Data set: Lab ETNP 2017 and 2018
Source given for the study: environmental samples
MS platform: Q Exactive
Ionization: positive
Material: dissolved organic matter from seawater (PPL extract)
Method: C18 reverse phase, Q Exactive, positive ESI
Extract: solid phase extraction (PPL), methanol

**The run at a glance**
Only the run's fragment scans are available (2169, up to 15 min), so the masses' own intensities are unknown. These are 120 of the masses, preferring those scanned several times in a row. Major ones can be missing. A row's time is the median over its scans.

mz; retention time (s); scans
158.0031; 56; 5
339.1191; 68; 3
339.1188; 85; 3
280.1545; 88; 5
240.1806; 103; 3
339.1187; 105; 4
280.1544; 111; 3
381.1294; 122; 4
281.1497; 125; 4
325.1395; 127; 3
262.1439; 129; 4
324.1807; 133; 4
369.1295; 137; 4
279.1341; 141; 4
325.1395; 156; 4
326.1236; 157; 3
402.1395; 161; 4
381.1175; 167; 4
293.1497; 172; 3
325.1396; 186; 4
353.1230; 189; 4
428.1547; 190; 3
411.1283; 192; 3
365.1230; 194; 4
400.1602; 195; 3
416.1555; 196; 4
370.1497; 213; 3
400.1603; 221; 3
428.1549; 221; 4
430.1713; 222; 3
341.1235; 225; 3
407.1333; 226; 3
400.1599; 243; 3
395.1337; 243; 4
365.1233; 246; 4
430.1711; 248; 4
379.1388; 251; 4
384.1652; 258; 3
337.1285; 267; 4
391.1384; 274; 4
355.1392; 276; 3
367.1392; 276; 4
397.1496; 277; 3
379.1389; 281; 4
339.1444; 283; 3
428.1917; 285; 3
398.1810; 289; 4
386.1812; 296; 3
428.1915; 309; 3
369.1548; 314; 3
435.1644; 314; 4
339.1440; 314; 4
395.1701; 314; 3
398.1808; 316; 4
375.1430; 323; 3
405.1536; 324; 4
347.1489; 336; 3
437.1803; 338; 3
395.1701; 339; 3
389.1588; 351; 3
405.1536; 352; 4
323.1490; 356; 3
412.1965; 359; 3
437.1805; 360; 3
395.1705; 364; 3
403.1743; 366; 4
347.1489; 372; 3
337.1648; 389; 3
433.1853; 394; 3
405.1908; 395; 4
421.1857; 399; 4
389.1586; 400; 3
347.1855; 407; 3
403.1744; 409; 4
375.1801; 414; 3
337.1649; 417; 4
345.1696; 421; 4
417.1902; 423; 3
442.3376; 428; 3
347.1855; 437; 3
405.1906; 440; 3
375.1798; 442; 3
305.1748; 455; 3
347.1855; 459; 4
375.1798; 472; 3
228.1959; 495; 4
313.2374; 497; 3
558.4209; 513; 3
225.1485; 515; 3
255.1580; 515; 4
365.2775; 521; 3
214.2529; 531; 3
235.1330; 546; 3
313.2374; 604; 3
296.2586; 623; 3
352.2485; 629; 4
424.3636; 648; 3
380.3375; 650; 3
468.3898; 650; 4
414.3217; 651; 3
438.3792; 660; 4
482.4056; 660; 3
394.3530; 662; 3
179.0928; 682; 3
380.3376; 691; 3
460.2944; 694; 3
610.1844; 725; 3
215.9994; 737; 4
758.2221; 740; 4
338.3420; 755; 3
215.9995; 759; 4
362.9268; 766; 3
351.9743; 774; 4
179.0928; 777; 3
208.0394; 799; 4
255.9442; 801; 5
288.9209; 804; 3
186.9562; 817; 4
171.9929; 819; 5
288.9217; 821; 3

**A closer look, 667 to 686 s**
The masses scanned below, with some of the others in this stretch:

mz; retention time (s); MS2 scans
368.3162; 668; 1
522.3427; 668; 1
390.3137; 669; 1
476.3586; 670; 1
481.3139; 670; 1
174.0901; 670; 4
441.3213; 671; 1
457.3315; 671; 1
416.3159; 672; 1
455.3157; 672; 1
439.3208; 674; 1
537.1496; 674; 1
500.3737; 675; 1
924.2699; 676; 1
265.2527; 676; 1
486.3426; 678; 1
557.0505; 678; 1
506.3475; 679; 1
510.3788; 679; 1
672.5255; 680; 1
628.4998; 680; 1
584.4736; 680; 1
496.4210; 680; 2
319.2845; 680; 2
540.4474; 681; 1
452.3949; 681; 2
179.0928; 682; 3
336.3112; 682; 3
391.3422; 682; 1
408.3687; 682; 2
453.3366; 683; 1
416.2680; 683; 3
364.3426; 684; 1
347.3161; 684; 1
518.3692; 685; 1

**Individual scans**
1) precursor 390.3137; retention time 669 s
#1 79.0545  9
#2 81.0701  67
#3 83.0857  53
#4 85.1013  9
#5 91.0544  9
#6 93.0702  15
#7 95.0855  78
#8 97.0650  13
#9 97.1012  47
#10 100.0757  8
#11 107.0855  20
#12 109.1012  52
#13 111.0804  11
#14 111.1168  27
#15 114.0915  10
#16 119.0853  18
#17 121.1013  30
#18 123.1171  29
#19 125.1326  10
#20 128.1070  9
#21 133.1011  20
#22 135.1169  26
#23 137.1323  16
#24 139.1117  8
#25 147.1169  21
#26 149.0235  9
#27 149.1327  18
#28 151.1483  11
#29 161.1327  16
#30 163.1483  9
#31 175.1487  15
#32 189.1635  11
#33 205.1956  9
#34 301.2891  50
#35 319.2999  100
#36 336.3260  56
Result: Fragments with one fitting formula: 163.1483 C12H19+, 161.1327 C12H17+, 151.1483 C11H19+, 149.1327 C11H17+, 147.1169 C11H15+, 139.1117 C9H15O+, 137.1323 C10H17+, 135.1169 C10H15+, 133.1011 C10H13+, 128.1070 C7H14NO+, 125.1326 C9H17+, 123.1171 C9H15+, 121.1013 C9H13+, 119.0853 C9H11+, 114.0915 C6H12NO+, 111.1168 C8H15+, 111.0804 C7H11O+, 109.1012 C8H13+, 107.0855 C8H11+, 100.0757 C5H10NO+, 97.1012 C7H13+, 97.0650 C6H9O+, 95.0855 C7H11+, 93.0702 C7H9+, 91.0544 C7H7+, 85.1013 C6H13+, 83.0857 C6H11+, 81.0701 C6H9+, 79.0545 C6H7+.

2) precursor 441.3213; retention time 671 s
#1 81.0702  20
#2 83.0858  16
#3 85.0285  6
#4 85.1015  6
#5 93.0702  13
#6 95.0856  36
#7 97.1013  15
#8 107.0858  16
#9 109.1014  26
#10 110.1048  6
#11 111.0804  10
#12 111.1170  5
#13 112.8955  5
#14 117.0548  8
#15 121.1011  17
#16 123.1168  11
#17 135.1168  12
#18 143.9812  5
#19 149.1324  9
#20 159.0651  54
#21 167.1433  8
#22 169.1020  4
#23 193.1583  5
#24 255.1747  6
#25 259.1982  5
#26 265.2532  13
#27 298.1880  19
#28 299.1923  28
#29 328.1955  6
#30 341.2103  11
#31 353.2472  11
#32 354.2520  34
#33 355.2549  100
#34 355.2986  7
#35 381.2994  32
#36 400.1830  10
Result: Composition C25H45O6+; not identified further. Likely class: Glycerolipids.
Assigned peaks: m/z 381.2994 C23H41O4+; m/z 353.2472 C24H33O2+; m/z 265.2532 C18H33O+; m/z 193.1583 C13H21O+; m/z 169.1020 C13H13+; m/z 167.1433 C11H19O+; m/z 159.0651 C7H11O4+; m/z 149.1324 C11H17+; m/z 135.1168 C10H15+; m/z 123.1168 C9H15+; m/z 121.1011 C9H13+; m/z 117.0548 C5H9O3+; m/z 111.1170 C8H15+; m/z 111.0804 C7H11O+; m/z 109.1014 C8H13+; m/z 107.0858 C8H11+; m/z 97.1013 C7H13+; m/z 95.0856 C7H11+; m/z 93.0702 C7H9+; m/z 85.1015 C6H13+; m/z 85.0285 C4H5O2+; m/z 83.0858 C6H11+; m/z 81.0702 C6H9+

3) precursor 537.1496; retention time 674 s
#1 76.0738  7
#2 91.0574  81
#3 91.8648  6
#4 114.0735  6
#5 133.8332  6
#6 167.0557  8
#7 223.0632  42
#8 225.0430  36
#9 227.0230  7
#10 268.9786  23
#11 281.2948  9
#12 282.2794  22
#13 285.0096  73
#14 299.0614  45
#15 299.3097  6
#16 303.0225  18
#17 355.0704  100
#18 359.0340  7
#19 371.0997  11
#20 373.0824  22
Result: Likely siloxane background ion.

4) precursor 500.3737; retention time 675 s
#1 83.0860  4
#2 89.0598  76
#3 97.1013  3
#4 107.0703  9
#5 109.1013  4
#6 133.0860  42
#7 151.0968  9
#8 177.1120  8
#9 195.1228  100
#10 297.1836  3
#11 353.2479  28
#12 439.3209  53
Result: Composition C31H50NO4+; not identified further. A better scan would help confirm this.
Assigned peaks: m/z 439.3209 C29H43O3+; m/z 353.2479 C24H33O2+; m/z 151.0968 C6H15O4+; m/z 107.0703 C4H11O3+; m/z 83.0860 C6H11+

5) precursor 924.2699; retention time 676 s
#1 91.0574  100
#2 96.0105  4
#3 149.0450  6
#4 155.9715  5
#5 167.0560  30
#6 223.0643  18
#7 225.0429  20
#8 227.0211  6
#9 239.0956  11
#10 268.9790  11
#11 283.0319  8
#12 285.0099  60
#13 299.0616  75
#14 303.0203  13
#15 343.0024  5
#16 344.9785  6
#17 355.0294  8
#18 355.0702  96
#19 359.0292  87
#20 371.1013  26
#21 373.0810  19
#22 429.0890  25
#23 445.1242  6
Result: Likely siloxane background ion.

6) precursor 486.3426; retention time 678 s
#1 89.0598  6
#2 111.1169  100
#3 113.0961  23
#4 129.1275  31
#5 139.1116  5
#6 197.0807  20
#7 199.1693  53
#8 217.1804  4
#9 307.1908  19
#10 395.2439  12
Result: Formula candidates: C26H48NO7+ 0.65. Assuming C26H48NO7+: assigned ions: 217.1804 C12H25O3+, 199.1693 C12H23O2+, 197.0807 C10H13O4+, 139.1116 C9H15O+, 129.1275 C8H17O+, 113.0961 C7H13O+, 111.1169 C8H15+.

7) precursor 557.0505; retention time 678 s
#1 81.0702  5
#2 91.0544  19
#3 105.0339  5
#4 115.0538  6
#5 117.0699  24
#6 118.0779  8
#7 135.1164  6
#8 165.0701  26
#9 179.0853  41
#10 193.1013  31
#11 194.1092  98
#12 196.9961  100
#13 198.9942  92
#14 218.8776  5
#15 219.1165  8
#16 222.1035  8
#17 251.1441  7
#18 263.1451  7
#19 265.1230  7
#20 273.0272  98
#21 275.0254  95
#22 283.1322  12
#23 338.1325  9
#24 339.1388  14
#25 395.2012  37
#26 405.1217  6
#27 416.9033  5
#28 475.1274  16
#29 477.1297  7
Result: Fragments with one fitting formula: 117.0699 C9H9+, 91.0544 C7H7+, 81.0702 C6H9+. Commonly read as 91.0544 (benzyl or tropylium), though other structures fit.

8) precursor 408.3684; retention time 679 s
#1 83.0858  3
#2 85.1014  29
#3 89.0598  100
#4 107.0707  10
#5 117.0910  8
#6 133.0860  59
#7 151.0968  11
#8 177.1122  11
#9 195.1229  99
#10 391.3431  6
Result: [M+NH4]+ of C22H46O5; a weak lead is 2-[2-[2-(2-tetradecoxyethoxy)ethoxy]ethoxy]ethanol, CCCCCCCCCCCCCCOCCOCCOCCOCCO or something close to it. Likely class: Organooxygen compounds.
Assigned peaks: m/z 391.3431 C22H47O5+; m/z 195.1229 C8H19O5+; m/z 151.0968 C6H15O4+; m/z 117.0910 C6H13O2+; m/z 107.0707 C4H11O3+; m/z 85.1014 C6H13+

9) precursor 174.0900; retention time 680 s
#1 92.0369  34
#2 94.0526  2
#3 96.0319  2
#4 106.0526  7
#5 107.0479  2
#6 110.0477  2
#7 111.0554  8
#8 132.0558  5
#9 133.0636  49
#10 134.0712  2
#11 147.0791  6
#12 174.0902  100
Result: Neutral losses: HCN to 147.0791. Fragments with one fitting formula: 132.0558 C7H6N3+.

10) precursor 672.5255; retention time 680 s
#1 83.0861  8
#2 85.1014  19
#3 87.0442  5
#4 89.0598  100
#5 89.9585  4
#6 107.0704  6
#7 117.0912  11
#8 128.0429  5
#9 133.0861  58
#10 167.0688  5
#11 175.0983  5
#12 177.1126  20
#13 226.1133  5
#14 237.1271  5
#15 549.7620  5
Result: [M+NH4]+ of C34H70O11; a weak lead is CCCCCCCCCCCCCCOCCOCCOCCOCCOCCOCCOCCOCCOCCOCCO or something close to it. Likely class: Organooxygen compounds.
Assigned peaks: m/z 237.1271 C17H17O+; m/z 177.1126 C8H17O4+; m/z 133.0861 C6H13O3+; m/z 117.0912 C6H13O2+; m/z 107.0704 C4H11O3+; m/z 89.0598 C4H9O2+; m/z 87.0442 C4H7O2+; m/z 85.1014 C6H13+; m/z 83.0861 C6H11+

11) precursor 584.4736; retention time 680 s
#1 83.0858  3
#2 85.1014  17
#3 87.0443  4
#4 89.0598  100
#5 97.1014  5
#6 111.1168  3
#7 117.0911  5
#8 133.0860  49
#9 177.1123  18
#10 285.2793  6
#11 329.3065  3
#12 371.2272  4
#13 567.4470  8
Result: [M+NH4]+ of C30H62O9; a weak lead is CCCCCCCCCCCCCCOCCOCCOCCOCCOCCOCCOCCOCCO or something close to it. Likely class: Organooxygen compounds.
Assigned peaks: m/z 567.4470 C30H63O9+; m/z 371.2272 C16H35O9+; m/z 285.2793 C18H37O2+; m/z 177.1123 C8H17O4+; m/z 133.0860 C6H13O3+; m/z 117.0911 C6H13O2+; m/z 97.1014 C7H13+; m/z 89.0598 C4H9O2+; m/z 87.0443 C4H7O2+; m/z 85.1014 C6H13+

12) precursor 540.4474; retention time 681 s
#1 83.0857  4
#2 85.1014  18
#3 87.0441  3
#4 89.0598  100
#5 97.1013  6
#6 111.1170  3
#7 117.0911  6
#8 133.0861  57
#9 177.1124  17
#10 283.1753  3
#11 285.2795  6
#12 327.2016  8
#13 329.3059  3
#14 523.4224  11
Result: [M+NH4]+ of C28H58O8; a weak lead is CCCCCCCCCCCCCCOCCOCCOCCOCCOCCOCCOCCO or something close to it. Likely class: Organooxygen compounds.
Assigned peaks: m/z 523.4224 C28H59O8+; m/z 327.2016 C14H31O8+; m/z 285.2795 C18H37O2+; m/z 117.0911 C6H13O2+; m/z 97.1013 C7H13+; m/z 85.1014 C6H13+; m/z 83.0857 C6H11+

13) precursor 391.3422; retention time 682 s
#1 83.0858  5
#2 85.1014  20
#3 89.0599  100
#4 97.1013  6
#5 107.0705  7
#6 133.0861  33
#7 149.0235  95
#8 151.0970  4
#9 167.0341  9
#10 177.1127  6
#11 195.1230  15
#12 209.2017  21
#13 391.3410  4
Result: Appears at about the same time as scan 8, and the two masses fit one molecule, C22H46O5, as [M+NH4]+ there and [M+H]+ here. [M+H]+ of C22H46O5; probably 2-[2-[2-(2-tetradecoxyethoxy)ethoxy]ethoxy]ethanol, CCCCCCCCCCCCCCOCCOCCOCCOCCO or a near isomer. Likely class: Organooxygen compounds.
Assigned peaks: m/z 391.3410 C22H47O5+ (precursor); m/z 195.1230 C8H19O5+; m/z 151.0970 C6H15O4+; m/z 107.0705 C4H11O3+; m/z 97.1013 C7H13+; m/z 85.1014 C6H13+; m/z 83.0858 C6H11+

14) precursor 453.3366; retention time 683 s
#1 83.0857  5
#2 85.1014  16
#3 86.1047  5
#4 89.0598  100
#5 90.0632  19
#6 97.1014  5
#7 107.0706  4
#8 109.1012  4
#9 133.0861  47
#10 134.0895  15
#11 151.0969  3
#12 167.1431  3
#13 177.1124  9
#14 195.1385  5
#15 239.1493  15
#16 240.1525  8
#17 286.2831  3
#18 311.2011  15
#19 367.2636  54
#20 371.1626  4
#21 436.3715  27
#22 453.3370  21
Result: Tentative composition C30H45O3+. A better scan would help confirm this.
Assigned peaks: m/z 453.3370 C30H45O3+ (precursor); m/z 367.2636 C25H35O2+; m/z 311.2011 C21H27O2+; m/z 195.1385 C12H19O2+; m/z 109.1012 C8H13+; m/z 107.0706 C4H11O3+; m/z 97.1014 C7H13+; m/z 85.1014 C6H13+; m/z 83.0857 C6H11+

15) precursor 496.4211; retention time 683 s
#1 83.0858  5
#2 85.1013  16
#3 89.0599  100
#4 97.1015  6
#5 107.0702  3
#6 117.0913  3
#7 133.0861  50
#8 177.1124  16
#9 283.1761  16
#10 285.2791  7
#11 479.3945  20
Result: [M+NH4]+ of C26H54O7; a weak lead is 3,6,9,12,15,18-Hexaoxadotriacontan-1-ol, CCCCCCCCCCCCCCOCCOCCOCCOCCOCCOCCO or something close to it. Likely class: Organooxygen compounds.
Assigned peaks: m/z 479.3945 C26H55O7+; m/z 283.1761 C12H27O7+; m/z 97.1015 C7H13+; m/z 85.1013 C6H13+; m/z 83.0858 C6H11+

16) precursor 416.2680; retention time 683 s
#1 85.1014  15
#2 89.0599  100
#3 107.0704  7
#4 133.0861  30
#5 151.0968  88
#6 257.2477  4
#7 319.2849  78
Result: [M+NH4]+ of C18H38O7S; probably 2-[2-(2-dodecoxyethoxy)ethoxy]ethyl hydrogen sulfate, CCCCCCCCCCCCOCCOCCOCCOS(=O)(=O)O or a near isomer. Likely class: Organic sulfuric acids and derivatives.
Assigned peaks: m/z 319.2849 C18H39O4+; m/z 257.2477 C16H33O2+; m/z 151.0968 C6H15O4+; m/z 133.0861 C6H13O3+; m/z 107.0704 C4H11O3+; m/z 89.0599 C4H9O2+; m/z 85.1014 C6H13+

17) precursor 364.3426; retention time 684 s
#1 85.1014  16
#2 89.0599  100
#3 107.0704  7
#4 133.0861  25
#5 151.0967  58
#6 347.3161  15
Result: [M+NH4]+ of C20H42O4; a weak lead is 2-[2-(2-tetradecoxyethoxy)ethoxy]ethanol, CCCCCCCCCCCCCCOCCOCCOCCO or something close to it. Likely class: Organooxygen compounds.
Assigned peaks: m/z 347.3161 C20H43O4+; m/z 151.0967 C6H15O4+; m/z 107.0704 C4H11O3+; m/z 85.1014 C6H13+

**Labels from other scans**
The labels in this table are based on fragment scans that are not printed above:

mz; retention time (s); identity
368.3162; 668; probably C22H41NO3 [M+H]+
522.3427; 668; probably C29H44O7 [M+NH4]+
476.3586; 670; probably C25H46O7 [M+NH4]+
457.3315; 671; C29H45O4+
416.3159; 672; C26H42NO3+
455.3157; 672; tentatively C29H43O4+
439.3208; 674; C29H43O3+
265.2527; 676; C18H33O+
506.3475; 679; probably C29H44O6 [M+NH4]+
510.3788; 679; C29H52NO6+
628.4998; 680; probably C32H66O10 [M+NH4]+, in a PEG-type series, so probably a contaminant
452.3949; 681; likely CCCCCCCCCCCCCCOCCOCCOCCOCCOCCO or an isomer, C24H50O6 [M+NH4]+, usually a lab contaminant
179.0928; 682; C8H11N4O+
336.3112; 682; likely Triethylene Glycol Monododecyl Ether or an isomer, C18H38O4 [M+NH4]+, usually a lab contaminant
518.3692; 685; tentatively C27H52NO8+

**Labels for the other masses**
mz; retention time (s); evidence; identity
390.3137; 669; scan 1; unassigned
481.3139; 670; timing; probably [M+Na]+ of the molecule that gives 476.3586 (C25H46O7)
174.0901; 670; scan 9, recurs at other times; unassigned (perhaps background, or a peak's tail)
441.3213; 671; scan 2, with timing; probably [M+H-H2O]+ of the molecule that gives 476.3586 (C25H46O7)
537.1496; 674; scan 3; probably a siloxane background ion
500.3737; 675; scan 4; probably C31H50NO4+
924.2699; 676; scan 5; probably a siloxane background ion
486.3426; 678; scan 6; unassigned
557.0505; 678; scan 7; unassigned
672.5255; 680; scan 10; tentatively CCCCCCCCCCCCCCOCCOCCOCCOCCOCCOCCOCCOCCOCCOCCO or an isomer, C34H70O11 [M+NH4]+, usually a lab contaminant
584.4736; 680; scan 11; tentatively CCCCCCCCCCCCCCOCCOCCOCCOCCOCCOCCOCCOCCO or an isomer, C30H62O9 [M+NH4]+, usually a lab contaminant
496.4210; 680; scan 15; tentatively 3,6,9,12,15,18-Hexaoxadotriacontan-1-ol or an isomer, C26H54O7 [M+NH4]+, usually a lab contaminant
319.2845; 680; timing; probably [M+H]+ of the molecule that gives 336.3112 (likely Triethylene Glycol Monododecyl Ether or an isomer), usually a lab contaminant
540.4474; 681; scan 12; tentatively CCCCCCCCCCCCCCOCCOCCOCCOCCOCCOCCOCCO or an isomer, C28H58O8 [M+NH4]+, usually a lab contaminant
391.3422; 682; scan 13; likely 2-[2-[2-(2-tetradecoxyethoxy)ethoxy]ethoxy]ethanol or an isomer, C22H46O5 [M+H]+, usually a lab contaminant
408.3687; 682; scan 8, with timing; probably [M+NH4]+ of the molecule that gives 391.3422 (C22H46O5), usually a lab contaminant
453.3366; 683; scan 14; tentatively C30H45O3+
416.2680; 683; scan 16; likely 2-[2-(2-dodecoxyethoxy)ethoxy]ethyl hydrogen sulfate or an isomer, C18H38O7S [M+NH4]+, usually a lab contaminant
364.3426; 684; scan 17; tentatively 2-[2-(2-tetradecoxyethoxy)ethoxy]ethanol or an isomer, C20H42O4 [M+NH4]+, usually a lab contaminant
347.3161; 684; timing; probably [M+H]+ of the molecule that gives 364.3426 (tentatively 2-[2-(2-tetradecoxyethoxy)ethoxy]ethanol or an isomer), usually a lab contaminant

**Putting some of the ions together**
- At 670 s, 3 masses probably come from one molecule, C25H46O7: 476.3586 [M+NH4]+, 481.3139 [M+Na]+ and 441.3213 [M+H-H2O]+.
- At 682 s, 2 masses probably come from one molecule, likely Triethylene Glycol Monododecyl Ether or an isomer (C18H38O4), usually a lab contaminant: 336.3112 [M+NH4]+ and 319.2845 [M+H]+.
- At 682 s, 2 masses probably come from one molecule, likely 2-[2-[2-(2-tetradecoxyethoxy)ethoxy]ethoxy]ethanol or an isomer (C22H46O5), usually a lab contaminant: 391.3422 [M+H]+ and 408.3687 [M+NH4]+.
- At 684 s, 2 masses probably come from one molecule, tentatively 2-[2-(2-tetradecoxyethoxy)ethoxy]ethanol or an isomer (C20H42O4), usually a lab contaminant: 364.3426 [M+NH4]+ and 347.3161 [M+H]+.